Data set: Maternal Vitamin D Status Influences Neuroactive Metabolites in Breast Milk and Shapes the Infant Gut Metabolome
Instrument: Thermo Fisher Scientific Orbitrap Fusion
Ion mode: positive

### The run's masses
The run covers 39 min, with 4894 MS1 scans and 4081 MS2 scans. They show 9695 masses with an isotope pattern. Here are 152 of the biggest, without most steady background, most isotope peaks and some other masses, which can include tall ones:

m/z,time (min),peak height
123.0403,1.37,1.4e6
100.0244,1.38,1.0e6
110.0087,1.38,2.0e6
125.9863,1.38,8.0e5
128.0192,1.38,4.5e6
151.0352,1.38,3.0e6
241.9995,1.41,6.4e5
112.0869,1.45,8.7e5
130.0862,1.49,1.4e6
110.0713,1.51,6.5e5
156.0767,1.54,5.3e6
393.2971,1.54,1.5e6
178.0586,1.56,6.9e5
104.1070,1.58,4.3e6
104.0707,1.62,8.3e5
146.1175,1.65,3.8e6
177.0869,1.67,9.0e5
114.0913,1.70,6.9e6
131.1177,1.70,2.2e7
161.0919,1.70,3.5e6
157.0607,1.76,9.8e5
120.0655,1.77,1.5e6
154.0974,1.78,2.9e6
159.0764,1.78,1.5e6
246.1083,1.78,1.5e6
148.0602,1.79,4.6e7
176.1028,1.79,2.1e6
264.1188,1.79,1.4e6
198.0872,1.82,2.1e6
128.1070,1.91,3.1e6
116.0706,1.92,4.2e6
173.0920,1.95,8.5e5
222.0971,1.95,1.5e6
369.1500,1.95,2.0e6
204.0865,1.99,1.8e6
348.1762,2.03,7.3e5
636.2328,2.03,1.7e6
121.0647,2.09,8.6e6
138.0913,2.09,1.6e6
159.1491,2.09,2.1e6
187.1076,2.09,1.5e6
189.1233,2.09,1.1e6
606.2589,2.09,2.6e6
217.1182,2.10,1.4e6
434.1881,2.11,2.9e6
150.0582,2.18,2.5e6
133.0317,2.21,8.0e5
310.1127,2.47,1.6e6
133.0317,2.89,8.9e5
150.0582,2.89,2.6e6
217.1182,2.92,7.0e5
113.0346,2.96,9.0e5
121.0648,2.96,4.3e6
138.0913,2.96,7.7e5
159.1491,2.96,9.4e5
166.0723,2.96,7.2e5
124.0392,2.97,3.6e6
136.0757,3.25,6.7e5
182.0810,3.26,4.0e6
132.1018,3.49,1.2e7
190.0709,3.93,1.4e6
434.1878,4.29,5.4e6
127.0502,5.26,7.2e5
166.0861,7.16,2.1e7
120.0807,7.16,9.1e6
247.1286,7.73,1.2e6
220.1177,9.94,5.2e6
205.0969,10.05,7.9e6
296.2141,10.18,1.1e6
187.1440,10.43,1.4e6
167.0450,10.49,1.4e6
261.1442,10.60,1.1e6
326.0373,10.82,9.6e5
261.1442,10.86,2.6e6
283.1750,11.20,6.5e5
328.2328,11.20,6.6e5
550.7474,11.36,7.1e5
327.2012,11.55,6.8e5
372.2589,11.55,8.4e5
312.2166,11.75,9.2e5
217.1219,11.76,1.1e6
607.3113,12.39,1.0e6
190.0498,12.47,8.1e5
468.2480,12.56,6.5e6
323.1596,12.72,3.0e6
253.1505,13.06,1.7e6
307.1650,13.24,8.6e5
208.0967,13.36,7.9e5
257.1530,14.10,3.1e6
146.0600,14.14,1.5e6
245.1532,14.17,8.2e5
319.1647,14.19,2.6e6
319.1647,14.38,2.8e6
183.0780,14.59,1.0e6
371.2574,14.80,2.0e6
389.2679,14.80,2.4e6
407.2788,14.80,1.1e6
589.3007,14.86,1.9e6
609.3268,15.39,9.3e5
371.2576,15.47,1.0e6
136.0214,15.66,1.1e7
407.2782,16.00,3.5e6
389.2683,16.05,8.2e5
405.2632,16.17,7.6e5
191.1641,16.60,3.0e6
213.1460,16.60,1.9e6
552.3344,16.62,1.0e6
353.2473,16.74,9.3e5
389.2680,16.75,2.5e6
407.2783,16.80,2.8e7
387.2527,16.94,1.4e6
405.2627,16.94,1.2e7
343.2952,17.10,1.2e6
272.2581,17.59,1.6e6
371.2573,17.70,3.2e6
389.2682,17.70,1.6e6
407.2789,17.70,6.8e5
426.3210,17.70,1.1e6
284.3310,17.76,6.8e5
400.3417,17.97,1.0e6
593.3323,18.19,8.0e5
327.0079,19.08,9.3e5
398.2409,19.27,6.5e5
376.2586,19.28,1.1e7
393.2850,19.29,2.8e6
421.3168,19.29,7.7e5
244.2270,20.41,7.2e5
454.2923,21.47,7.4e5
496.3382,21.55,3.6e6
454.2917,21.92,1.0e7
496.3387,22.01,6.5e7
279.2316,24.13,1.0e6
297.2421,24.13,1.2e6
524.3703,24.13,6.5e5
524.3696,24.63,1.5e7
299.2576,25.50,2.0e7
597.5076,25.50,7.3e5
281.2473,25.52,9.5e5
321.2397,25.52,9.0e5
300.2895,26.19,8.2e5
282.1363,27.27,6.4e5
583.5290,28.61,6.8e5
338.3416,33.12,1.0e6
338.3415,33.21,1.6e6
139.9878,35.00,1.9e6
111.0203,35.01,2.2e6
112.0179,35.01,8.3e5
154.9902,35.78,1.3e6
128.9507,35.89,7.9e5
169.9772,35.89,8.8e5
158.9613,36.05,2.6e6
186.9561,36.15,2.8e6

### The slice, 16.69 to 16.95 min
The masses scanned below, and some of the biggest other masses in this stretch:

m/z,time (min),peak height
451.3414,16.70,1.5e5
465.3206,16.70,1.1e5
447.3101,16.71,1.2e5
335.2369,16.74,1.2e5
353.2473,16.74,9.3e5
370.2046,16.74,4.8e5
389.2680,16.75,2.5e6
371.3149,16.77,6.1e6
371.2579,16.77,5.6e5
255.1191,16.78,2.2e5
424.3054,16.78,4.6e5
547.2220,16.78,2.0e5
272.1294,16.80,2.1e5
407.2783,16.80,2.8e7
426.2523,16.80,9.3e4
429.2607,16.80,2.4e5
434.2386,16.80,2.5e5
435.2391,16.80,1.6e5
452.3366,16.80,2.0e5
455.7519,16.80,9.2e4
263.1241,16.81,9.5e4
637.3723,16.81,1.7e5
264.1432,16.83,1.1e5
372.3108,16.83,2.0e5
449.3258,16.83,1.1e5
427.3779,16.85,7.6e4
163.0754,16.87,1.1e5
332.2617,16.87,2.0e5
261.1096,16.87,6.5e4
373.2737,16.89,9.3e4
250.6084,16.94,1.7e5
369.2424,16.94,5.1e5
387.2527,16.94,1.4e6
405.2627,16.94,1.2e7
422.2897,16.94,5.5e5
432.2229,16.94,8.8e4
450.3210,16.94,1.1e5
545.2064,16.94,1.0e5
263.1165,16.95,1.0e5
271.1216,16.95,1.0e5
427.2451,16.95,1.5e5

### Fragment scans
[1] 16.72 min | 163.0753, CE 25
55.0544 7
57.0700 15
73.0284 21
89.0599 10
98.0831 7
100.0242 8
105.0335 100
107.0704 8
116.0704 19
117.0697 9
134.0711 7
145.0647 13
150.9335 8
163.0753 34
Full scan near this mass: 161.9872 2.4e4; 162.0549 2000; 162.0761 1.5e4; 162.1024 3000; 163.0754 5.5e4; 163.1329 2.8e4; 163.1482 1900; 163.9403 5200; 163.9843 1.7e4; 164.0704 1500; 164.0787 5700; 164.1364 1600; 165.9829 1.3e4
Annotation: Ion formula C10H11O2+; adduct and structure open. Confidence 1.00.
Peak formulas, by exact mass:
- 55.0544: C4H7+
- 73.0284: C3H5O2+
- 105.0335: C7H5O+
- 117.0697: C9H9+
- 145.0647: C10H9O+
- 163.0753: C10H11O2+ precursor

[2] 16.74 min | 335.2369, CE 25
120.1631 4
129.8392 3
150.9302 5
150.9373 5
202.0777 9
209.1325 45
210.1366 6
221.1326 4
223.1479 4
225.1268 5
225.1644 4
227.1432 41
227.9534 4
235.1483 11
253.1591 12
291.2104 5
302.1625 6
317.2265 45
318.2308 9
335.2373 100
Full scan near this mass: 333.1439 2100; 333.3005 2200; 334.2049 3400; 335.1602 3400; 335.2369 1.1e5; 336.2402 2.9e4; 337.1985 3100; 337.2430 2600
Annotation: Ion formula probably C24H31O+. Possibly formed in the source. Confidence 0.70.
Peak formulas, by exact mass:
- 209.1325: C16H17+
- 221.1326: C17H17+
- 223.1479: C17H19+
- 225.1268: C16H17O+
- 225.1644: C17H21+
- 227.1432: C16H19O+
- 235.1483: C18H19+
- 253.1591: C18H21O+
- 291.2104: C22H27+
- 317.2265: C24H29+
- 335.2373: C24H31O+ precursor

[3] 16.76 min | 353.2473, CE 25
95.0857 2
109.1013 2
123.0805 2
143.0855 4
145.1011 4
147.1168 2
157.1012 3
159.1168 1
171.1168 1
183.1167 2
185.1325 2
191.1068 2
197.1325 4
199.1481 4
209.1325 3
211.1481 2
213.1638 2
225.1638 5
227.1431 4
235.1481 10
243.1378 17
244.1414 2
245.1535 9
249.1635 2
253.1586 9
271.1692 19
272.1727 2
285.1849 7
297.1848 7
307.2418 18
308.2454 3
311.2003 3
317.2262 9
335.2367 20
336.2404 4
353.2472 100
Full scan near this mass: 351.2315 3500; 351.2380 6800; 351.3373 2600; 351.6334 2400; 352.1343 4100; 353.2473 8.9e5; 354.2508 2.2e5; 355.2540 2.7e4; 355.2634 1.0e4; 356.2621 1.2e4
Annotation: Ion formula C24H33O2+; adduct and structure open. Confidence 1.00. Likely class: Steroids and steroid derivatives. Possibly formed in the source.
Peak formulas, by exact mass:
- 95.0857: C7H11+
- 109.1013: C8H13+
- 123.0805: C8H11O+
- 143.0855: C11H11+
- 145.1011: C11H13+
- 147.1168: C11H15+
- 157.1012: C12H13+
- 159.1168: C12H15+
- 171.1168: C13H15+
- 183.1167: C14H15+
- 185.1325: C14H17+
- 191.1068: C12H15O2+
- 197.1325: C15H17+
- 199.1481: C15H19+
- 209.1325: C16H17+
- 211.1481: C16H19+
- 213.1638: C16H21+
- 225.1638: C17H21+
- 227.1431: C16H19O+
- 235.1481: C18H19+
- 243.1378: C16H19O2+
- 245.1535: C16H21O2+
- 249.1635: C19H21+
- 253.1586: C18H21O+
- 271.1692: C18H23O2+
- 285.1849: C19H25O2+
- 297.1848: C20H25O2+
- 307.2418: C23H31+
- 311.2003: C21H27O2+
- 317.2262: C24H29+
- 335.2367: C24H31O+
- 353.2472: C24H33O2+ precursor

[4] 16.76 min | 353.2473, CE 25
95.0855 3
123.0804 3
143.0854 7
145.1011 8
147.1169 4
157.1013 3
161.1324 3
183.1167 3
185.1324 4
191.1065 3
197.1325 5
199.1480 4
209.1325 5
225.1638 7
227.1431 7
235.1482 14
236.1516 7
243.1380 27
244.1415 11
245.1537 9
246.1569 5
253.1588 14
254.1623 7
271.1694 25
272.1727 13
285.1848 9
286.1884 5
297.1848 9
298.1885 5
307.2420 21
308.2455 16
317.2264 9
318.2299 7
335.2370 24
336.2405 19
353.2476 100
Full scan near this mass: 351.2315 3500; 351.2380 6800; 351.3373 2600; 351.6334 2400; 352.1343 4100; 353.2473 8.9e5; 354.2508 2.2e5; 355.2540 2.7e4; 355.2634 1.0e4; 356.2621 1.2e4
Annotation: Ion formula C24H33O2+; adduct and structure open. Confidence 1.00. Likely class: Steroids and steroid derivatives. Possibly formed in the source.
Peak formulas, by exact mass:
- 95.0855: C7H11+
- 123.0804: C8H11O+
- 143.0854: C11H11+
- 145.1011: C11H13+
- 147.1169: C11H15+
- 157.1013: C12H13+
- 161.1324: C12H17+
- 183.1167: C14H15+
- 185.1324: C14H17+
- 191.1065: C12H15O2+
- 197.1325: C15H17+
- 199.1480: C15H19+
- 209.1325: C16H17+
- 225.1638: C17H21+
- 227.1431: C16H19O+
- 235.1482: C18H19+
- 243.1380: C16H19O2+
- 245.1537: C16H21O2+
- 253.1588: C18H21O+
- 271.1694: C18H23O2+
- 285.1848: C19H25O2+
- 297.1848: C20H25O2+
- 307.2420: C23H31+
- 317.2264: C24H29+
- 335.2370: C24H31O+
- 353.2476: C24H33O2+ precursor

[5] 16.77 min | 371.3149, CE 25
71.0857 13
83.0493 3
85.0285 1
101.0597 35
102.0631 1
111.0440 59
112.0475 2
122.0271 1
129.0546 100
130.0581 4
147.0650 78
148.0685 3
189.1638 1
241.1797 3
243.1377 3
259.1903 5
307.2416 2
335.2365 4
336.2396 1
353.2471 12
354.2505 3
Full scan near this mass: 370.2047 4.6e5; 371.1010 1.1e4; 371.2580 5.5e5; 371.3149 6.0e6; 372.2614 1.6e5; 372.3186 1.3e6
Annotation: Di(2-ethylhexyl) adipate, C22H42O4, [M+H]+, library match (level 2). SMILES CCCCC(CC)COC(=O)CCCCC(=O)OCC(CC)CCCC. (Lipids and lipid-like molecules / Fatty Acyls).
Peak formulas, by exact mass:
- 71.0857: C5H11+
- 83.0493: C5H7O+
- 101.0597: C5H9O2+
- 111.0440: C6H7O2+
- 129.0546: C6H9O3+
- 147.0650: C6H11O4+
- 241.1797: C14H25O3+ from *C(=O)CCCCC(=O)OCC(CC)CCCC
- 259.1903: C14H27O4+ from *OC(=O)CCCCC(=O)OCC(CC)CCCC

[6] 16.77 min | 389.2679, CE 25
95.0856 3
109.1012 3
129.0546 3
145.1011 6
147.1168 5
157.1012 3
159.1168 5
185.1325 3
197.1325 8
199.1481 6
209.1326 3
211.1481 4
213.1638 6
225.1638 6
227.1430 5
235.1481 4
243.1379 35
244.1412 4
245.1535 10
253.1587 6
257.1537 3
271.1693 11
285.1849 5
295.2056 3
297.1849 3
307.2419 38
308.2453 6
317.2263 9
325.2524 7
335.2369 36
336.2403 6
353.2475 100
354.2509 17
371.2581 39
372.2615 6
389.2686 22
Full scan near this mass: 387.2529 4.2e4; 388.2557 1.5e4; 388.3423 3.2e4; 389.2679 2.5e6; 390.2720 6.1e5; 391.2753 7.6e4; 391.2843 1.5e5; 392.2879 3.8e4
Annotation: Ion formula C24H37O4+; adduct and structure open. Confidence 1.00. Likely class: Steroids and steroid derivatives. Possibly formed in the source.
Peak formulas, by exact mass:
- 145.1011: C11H13+
- 147.1168: C11H15+
- 159.1168: C12H15+
- 197.1325: C15H17+
- 199.1481: C15H19+
- 213.1638: C16H21+
- 225.1638: C17H21+
- 227.1430: C16H19O+
- 243.1379: C16H19O2+
- 245.1535: C16H21O2+
- 271.1693: C18H23O2+
- 285.1849: C19H25O2+
- 307.2419: C23H31+
- 317.2263: C24H29+
- 325.2524: C23H33O+
- 335.2369: C24H31O+
- 353.2475: C24H33O2+
- 371.2581: C24H35O3+
- 389.2686: C24H37O4+ precursor

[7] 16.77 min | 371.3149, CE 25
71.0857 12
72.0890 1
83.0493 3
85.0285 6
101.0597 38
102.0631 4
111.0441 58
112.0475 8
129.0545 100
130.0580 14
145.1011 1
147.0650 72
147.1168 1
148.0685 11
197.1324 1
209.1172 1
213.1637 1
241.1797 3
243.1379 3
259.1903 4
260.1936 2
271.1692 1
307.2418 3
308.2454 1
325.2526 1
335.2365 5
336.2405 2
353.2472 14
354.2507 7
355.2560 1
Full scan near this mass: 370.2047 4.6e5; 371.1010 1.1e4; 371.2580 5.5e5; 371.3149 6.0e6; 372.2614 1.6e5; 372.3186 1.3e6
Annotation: [M+H]+ of C22H42O4. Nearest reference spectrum Di(2-ethylhexyl) adipate, C(CCC)C(CC)COC(=O)CCCCC(=O)OCC(CC)CCCC; the fit is partial, so an isomer is as likely. Compound class: Lipids and lipid-like molecules > Fatty Acyls.
Peak formulas, by exact mass:
- 71.0857: C5H11+
- 83.0493: C5H7O+
- 101.0597: C5H9O2+
- 111.0441: C6H7O2+
- 129.0545: C6H9O3+
- 147.0650: C6H11O4+
- 241.1797: C14H25O3+
- 259.1903: C14H27O4+

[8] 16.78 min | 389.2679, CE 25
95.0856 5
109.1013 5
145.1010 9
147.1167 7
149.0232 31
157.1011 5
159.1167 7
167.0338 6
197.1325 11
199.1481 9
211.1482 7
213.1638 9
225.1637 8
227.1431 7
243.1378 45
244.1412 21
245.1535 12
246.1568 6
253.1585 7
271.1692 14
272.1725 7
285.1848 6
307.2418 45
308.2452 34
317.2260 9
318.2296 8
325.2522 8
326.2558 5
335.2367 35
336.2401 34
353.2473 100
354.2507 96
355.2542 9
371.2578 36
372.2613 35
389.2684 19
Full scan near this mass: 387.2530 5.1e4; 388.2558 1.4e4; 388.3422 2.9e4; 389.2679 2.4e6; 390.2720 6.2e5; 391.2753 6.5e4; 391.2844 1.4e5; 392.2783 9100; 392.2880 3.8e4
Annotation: Ion formula C24H37O4+; adduct and structure open. Confidence 1.00. Likely class: Steroids and steroid derivatives. Possibly formed in the source.
Peak formulas, by exact mass:
- 95.0856: C7H11+
- 109.1013: C8H13+
- 145.1010: C11H13+
- 147.1167: C11H15+
- 149.0232: C8H5O3+
- 157.1011: C12H13+
- 159.1167: C12H15+
- 167.0338: C8H7O4+
- 197.1325: C15H17+
- 199.1481: C15H19+
- 211.1482: C16H19+
- 213.1638: C16H21+
- 225.1637: C17H21+
- 227.1431: C16H19O+
- 243.1378: C16H19O2+
- 245.1535: C16H21O2+
- 271.1692: C18H23O2+
- 285.1848: C19H25O2+
- 307.2418: C23H31+
- 317.2260: C24H29+
- 325.2522: C23H33O+
- 335.2367: C24H31O+
- 353.2473: C24H33O2+
- 371.2578: C24H35O3+
- 389.2684: C24H37O4+ precursor

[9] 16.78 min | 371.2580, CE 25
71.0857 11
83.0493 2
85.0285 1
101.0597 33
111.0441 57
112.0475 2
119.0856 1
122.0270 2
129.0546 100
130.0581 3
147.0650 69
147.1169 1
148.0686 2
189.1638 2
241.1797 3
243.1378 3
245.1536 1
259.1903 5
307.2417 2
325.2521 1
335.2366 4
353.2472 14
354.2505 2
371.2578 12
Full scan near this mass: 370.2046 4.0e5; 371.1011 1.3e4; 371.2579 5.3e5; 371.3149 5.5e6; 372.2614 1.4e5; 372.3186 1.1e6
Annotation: Comes out with scan 6, and together they fit one molecule, C24H36O4, as [M+H]+ there and [M+H-H2O]+ here. The ion is then C24H35O3+.
Peak formulas, by exact mass:
- 71.0857: C5H11+
- 101.0597: C5H9O2+
- 111.0441: C6H7O2+
- 129.0546: C6H9O3+
- 335.2366: C24H31O+
- 353.2472: C24H33O2+
- 371.2578: C24H35O3+ precursor

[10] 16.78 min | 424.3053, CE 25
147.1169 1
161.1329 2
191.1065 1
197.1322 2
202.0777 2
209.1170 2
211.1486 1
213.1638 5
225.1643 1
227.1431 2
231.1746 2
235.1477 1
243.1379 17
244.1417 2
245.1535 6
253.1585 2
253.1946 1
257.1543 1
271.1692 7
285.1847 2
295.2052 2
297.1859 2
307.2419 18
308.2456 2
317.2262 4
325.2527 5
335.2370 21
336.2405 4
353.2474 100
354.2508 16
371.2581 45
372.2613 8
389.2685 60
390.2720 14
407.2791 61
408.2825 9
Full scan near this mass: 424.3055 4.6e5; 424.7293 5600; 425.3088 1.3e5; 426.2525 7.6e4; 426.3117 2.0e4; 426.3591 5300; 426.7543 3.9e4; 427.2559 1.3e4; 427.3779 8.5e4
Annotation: [M+NH4]+ of C24H38O5; best candidate, uncertain: 7-Ketodeoxycholic acid, CC(CCC(=O)O)C1CCC2C3C(=O)CC4CC(O)CCC4(C)C3CC(O)C12C. Confidence 0.61. Likely class: Steroids and steroid derivatives.
Peak formulas, by exact mass:
- 213.1638: C16H21+
- 307.2419: C23H31+
- 325.2527: C23H33O+
- 335.2370: C24H31O+
- 353.2474: C24H33O2+
- 371.2581: C24H35O3+
- 389.2685: C24H37O4+
- 407.2791: C24H39O5+
Ranked candidates for C24H38O5 [M+NH4]+:
- 7-Ketodeoxycholic acid, CC(CCC(=O)O)C1CCC2C3C(=O)CC4CC(O)CCC4(C)C3CC(O)C12C (0.61)
- none of these (0.39)

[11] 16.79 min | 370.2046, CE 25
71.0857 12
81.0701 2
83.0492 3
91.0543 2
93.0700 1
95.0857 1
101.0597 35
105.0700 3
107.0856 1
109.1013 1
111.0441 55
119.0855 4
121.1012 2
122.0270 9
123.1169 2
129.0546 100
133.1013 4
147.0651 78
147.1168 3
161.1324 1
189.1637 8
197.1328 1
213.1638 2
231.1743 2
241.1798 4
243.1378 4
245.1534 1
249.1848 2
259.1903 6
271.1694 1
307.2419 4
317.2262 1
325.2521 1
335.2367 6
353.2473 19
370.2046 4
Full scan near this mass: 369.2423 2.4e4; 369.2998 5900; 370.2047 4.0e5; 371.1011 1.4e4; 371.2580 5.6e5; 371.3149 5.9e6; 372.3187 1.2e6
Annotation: Probably not a sample metabolite as such: magnesium adduct ion, MgC15H33NO6Na+. Confidence 0.55.

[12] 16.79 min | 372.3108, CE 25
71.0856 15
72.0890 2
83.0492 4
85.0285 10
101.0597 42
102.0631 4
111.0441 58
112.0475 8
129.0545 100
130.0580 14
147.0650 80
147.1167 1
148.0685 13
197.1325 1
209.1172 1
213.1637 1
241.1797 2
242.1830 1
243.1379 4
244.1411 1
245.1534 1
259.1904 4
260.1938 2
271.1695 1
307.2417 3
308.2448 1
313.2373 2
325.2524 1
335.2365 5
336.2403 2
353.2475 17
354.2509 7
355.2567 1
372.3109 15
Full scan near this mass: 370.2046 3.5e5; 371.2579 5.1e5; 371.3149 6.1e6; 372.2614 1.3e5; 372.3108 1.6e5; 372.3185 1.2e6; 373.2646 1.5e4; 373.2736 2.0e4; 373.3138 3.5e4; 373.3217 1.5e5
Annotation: Ion formula C21H42NO4+; adduct and structure open. Confidence 0.99.
Peak formulas, by exact mass:
- 71.0856: C5H11+
- 85.0285: C4H5O2+
- 101.0597: C5H9O2+
- 111.0441: C6H7O2+
- 129.0545: C6H9O3+
- 147.0650: C6H11O4+
- 372.3109: C21H42NO4+ precursor
Ranked candidates for C21H38O4 [M+NH4]+:
- 6-O-cycloheptyl 1-O-octyl hexanedioate, CCCCCCCCOC(=O)CCCCC(=O)OC1CCCCCC1 (0.13)
- none of these (0.87)

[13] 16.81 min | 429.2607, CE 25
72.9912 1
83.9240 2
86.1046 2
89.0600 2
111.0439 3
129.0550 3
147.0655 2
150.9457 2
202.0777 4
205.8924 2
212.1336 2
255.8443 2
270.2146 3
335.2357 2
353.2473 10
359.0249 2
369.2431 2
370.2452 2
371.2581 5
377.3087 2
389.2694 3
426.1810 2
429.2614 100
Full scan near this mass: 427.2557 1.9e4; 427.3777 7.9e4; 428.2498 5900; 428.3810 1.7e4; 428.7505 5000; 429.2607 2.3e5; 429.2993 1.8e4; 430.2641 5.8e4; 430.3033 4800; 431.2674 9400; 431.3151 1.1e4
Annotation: Elutes with scan 10, and together they fit one molecule, C24H38O5, as [M+NH4]+ there and [M+Na]+ here. That would make the ion C24H38NaO5+.
Peak formulas, by exact mass:
- 72.9912: C2HO3+
- 111.0439: C6H7O2+
- 129.0550: C6H9O3+
- 147.0655: C6H11O4+
- 353.2473: C24H33O2+
- 369.2431: C24H33O3+
- 371.2581: C24H35O3+
- 389.2694: C24H37O4+
- 429.2614: C24H38NaO5+ precursor

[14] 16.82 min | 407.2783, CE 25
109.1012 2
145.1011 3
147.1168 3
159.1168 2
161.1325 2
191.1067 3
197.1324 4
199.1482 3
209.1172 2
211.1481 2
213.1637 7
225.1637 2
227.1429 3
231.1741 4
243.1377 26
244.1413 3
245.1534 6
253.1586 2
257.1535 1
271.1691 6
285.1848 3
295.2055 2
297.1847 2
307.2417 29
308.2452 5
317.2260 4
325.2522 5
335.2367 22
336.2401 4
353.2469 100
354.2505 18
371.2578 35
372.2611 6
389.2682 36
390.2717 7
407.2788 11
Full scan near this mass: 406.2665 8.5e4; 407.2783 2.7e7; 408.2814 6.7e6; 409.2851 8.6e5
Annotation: Appears at about the same time as scan 10, and the two masses fit one molecule, C24H38O5, as [M+NH4]+ there and [M+H]+ here. From this scan alone: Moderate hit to 3-alpha-7-beta-12-keto, CC(CCC(=O)O)C1CCC2C3C(O)CC4CC(O)CCC4(C)C3CC(=O)C12C; C24H38O5 as [M+H]+. The formula is firmer than the structure. Compound class: Lipids and lipid-like molecules > Steroids and steroid derivatives.
Peak formulas, by exact mass:
- 109.1012: C8H13+
- 145.1011: C11H13+
- 147.1168: C11H15+
- 159.1168: C12H15+
- 161.1325: C12H17+
- 191.1067: C12H15O2+
- 197.1324: C15H17+
- 199.1482: C15H19+
- 209.1172: C12H17O3+
- 211.1481: C16H19+
- 213.1637: C16H21+
- 231.1741: C16H23O+
- 245.1534: C16H21O2+
- 295.2055: C21H27O+
- 307.2417: C23H31+
- 317.2260: C24H29+
- 325.2522: C23H33O+
- 335.2367: C24H31O+
- 353.2469: C24H33O2+
- 371.2578: C24H35O3+
- 389.2682: C24H37O4+
- 407.2788: C24H39O5+ precursor

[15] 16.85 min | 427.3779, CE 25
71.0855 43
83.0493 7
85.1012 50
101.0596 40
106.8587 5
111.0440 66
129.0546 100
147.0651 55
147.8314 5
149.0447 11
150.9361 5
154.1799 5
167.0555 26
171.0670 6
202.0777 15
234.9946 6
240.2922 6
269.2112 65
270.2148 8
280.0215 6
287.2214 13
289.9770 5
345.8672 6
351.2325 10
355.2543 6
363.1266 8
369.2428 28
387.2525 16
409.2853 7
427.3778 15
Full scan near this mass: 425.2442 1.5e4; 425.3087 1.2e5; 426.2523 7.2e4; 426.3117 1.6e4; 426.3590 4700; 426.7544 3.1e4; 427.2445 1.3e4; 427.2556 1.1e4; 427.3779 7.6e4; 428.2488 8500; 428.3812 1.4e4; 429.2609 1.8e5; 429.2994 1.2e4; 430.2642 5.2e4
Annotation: C26H51O4+; most likely C26H50O4 as [M+H]+. No structure assigned. Confidence 0.97. Likely class: Fatty Acyls.
Peak formulas, by exact mass:
- 71.0855: C5H11+
- 83.0493: C5H7O+
- 85.1012: C6H13+
- 101.0596: C5H9O2+
- 111.0440: C6H7O2+
- 129.0546: C6H9O3+
- 147.0651: C6H11O4+
- 269.2112: C16H29O3+
- 287.2214: C16H31O4+
- 427.3778: C26H51O4+ precursor
Ranked candidates for C26H50O4 [M+H]+:
- bis(8-methylnonyl) hexanedioate, CC(C)CCCCCCCOC(=O)CCCCC(=O)OCCCCCCCC(C)C (0.20)
- didecyl hexanedioate, CCCCCCCCCCOC(=O)CCCCC(=O)OCCCCCCCCCC (0.05)
- CC(C)CCCC(C)CCOC(=O)CCCCC(=O)OCCC(C)CCCC(C)C (in silico) (0.04)
- bis(5-methyl-2-propan-2-ylhexyl) hexanedioate, CC(C)CCC(COC(=O)CCCCC(=O)OCC(CCC(C)C)C(C)C)C(C)C (0.04)
- bis(2-ethyloctyl) hexanedioate, CCCCCCC(CC)COC(=O)CCCCC(=O)OCC(CC)CCCCCC (0.04)
- none of these (0.63)

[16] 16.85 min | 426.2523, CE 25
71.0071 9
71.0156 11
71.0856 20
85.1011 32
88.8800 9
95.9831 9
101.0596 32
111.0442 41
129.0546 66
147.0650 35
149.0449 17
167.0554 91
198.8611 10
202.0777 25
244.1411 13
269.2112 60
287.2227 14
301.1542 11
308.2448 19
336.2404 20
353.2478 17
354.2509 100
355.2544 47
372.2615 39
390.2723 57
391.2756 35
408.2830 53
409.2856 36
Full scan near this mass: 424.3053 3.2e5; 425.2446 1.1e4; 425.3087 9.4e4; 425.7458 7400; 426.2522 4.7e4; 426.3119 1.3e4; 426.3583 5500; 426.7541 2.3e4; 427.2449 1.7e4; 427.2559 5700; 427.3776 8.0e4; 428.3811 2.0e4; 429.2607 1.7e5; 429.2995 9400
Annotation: By mass alone: 129.0546 C6H9O3+, 111.0442 C6H7O2+, 101.0596 C5H9O2+, 85.1011 C6H13+, 71.0856 C5H11+. The spectrum may be mixed.

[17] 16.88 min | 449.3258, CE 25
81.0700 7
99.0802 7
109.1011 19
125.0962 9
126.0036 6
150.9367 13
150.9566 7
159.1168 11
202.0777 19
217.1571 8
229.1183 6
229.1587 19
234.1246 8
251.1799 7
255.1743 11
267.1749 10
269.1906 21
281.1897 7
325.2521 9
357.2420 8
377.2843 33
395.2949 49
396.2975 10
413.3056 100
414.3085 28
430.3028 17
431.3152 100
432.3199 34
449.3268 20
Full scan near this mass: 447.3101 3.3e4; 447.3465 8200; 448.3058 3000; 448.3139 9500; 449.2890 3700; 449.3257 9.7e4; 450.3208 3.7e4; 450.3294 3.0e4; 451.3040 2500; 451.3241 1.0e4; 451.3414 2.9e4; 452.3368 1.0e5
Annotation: Ion formula C27H45O5+; adduct and structure open. Confidence 0.99. Likely class: Steroids and steroid derivatives.
Peak formulas, by exact mass:
- 81.0700: C6H9+
- 99.0802: C6H11O+
- 109.1011: C8H13+
- 125.0962: C8H13O+
- 159.1168: C12H15+
- 229.1587: C16H21O+
- 377.2843: C27H37O+
- 395.2949: C27H39O2+
- 413.3056: C27H41O3+
- 431.3152: C27H43O4+
- 449.3268: C27H45O5+ precursor

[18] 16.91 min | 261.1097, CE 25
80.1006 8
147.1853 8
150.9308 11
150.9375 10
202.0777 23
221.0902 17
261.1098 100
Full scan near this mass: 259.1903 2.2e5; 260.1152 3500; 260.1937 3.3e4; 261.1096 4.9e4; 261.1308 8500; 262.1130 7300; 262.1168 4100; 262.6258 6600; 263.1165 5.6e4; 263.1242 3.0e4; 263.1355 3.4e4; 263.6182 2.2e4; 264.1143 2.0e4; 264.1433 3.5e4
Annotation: Ion formula C13H18NaO4+; adduct and structure open. This ion alone may not settle the call.

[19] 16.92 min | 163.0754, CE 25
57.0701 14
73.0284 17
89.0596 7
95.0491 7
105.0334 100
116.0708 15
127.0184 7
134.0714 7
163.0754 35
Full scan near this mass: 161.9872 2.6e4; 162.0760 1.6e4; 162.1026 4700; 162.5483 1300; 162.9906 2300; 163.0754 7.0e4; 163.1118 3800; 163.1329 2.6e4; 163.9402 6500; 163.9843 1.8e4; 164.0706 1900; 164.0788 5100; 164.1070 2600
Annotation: Ion formula C10H11O2+; adduct and structure open. Possibly formed in the source. Confidence 1.00.
Peak formulas, by exact mass:
- 73.0284: C3H5O2+
- 95.0491: C6H7O+
- 105.0334: C7H5O+
- 163.0754: C10H11O2+ precursor

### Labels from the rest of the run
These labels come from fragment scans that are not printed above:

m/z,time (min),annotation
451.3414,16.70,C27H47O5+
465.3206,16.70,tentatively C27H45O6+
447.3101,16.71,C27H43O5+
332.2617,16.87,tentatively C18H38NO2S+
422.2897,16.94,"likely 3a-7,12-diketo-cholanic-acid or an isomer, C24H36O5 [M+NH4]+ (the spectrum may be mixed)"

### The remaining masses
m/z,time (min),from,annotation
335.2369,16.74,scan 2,tentatively C24H31O+
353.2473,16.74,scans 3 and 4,C24H33O2+
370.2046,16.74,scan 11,probably a magnesium adduct ion
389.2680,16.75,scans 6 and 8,C24H37O4+
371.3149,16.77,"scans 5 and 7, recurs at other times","putatively Di(2-ethylhexyl) adipate, C22H42O4 [M+H]+, usually a lab contaminant (perhaps background, or a peak's tail)"
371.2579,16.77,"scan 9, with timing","C24H35O3+, probably an in-source fragment of the molecule that gives 407.2783 (tentatively 3-alpha-7-beta-12-keto or an isomer)"
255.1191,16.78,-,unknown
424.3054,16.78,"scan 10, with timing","tentatively 7-Ketodeoxycholic acid, C24H38O5 [M+NH4]+, though it may just be [M+NH4]+ of the molecule that gives 407.2783 (tentatively 3-alpha-7-beta-12-keto or an isomer)"
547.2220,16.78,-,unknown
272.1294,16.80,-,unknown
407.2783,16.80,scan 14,"tentatively 3-alpha-7-beta-12-keto or an isomer, C24H38O5 [M+H]+"
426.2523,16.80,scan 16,unknown
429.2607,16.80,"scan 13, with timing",probably [M+Na]+ of the molecule that gives 407.2783 (tentatively 3-alpha-7-beta-12-keto or an isomer)
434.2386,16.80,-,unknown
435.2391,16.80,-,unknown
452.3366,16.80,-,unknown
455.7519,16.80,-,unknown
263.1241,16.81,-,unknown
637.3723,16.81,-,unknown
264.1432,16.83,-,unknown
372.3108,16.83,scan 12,C21H42NO4+
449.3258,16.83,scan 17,C27H45O5+
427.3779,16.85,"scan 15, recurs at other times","probably C26H50O4 [M+H]+ (perhaps background, or a peak's tail)"
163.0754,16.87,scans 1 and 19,C10H11O2+
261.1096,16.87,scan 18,probably C13H18NaO4+
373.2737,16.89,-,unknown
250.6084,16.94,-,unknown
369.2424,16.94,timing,"probably [M+H-2H2O]+ of the molecule that gives 422.2897 (likely 3a-7,12-diketo-cholanic-acid or an isomer)"
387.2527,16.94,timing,"probably [M+H-H2O]+ of the molecule that gives 422.2897 (likely 3a-7,12-diketo-cholanic-acid or an isomer)"
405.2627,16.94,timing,"probably [M+H]+ of the molecule that gives 422.2897 (likely 3a-7,12-diketo-cholanic-acid or an isomer)"
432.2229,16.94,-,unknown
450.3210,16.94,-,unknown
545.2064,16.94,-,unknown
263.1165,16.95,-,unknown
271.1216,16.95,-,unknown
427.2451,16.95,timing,"probably [M+Na]+ of the molecule that gives 422.2897 (likely 3a-7,12-diketo-cholanic-acid or an isomer)"

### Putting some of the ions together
- At 16.80 min, 3 masses probably come from one molecule, tentatively 3-alpha-7-beta-12-keto or an isomer (C24H38O5): 407.2783 [M+H]+, 429.2607 [M+Na]+ and 371.2579 fragment.
- At 16.94 min, 5 masses probably come from one molecule, likely 3a-7,12-diketo-cholanic-acid or an isomer (C24H36O5): 422.2897 [M+NH4]+, 405.2627 [M+H]+, 427.2451 [M+Na]+, 387.2527 [M+H-H2O]+ and 369.2424 [M+H-2H2O]+.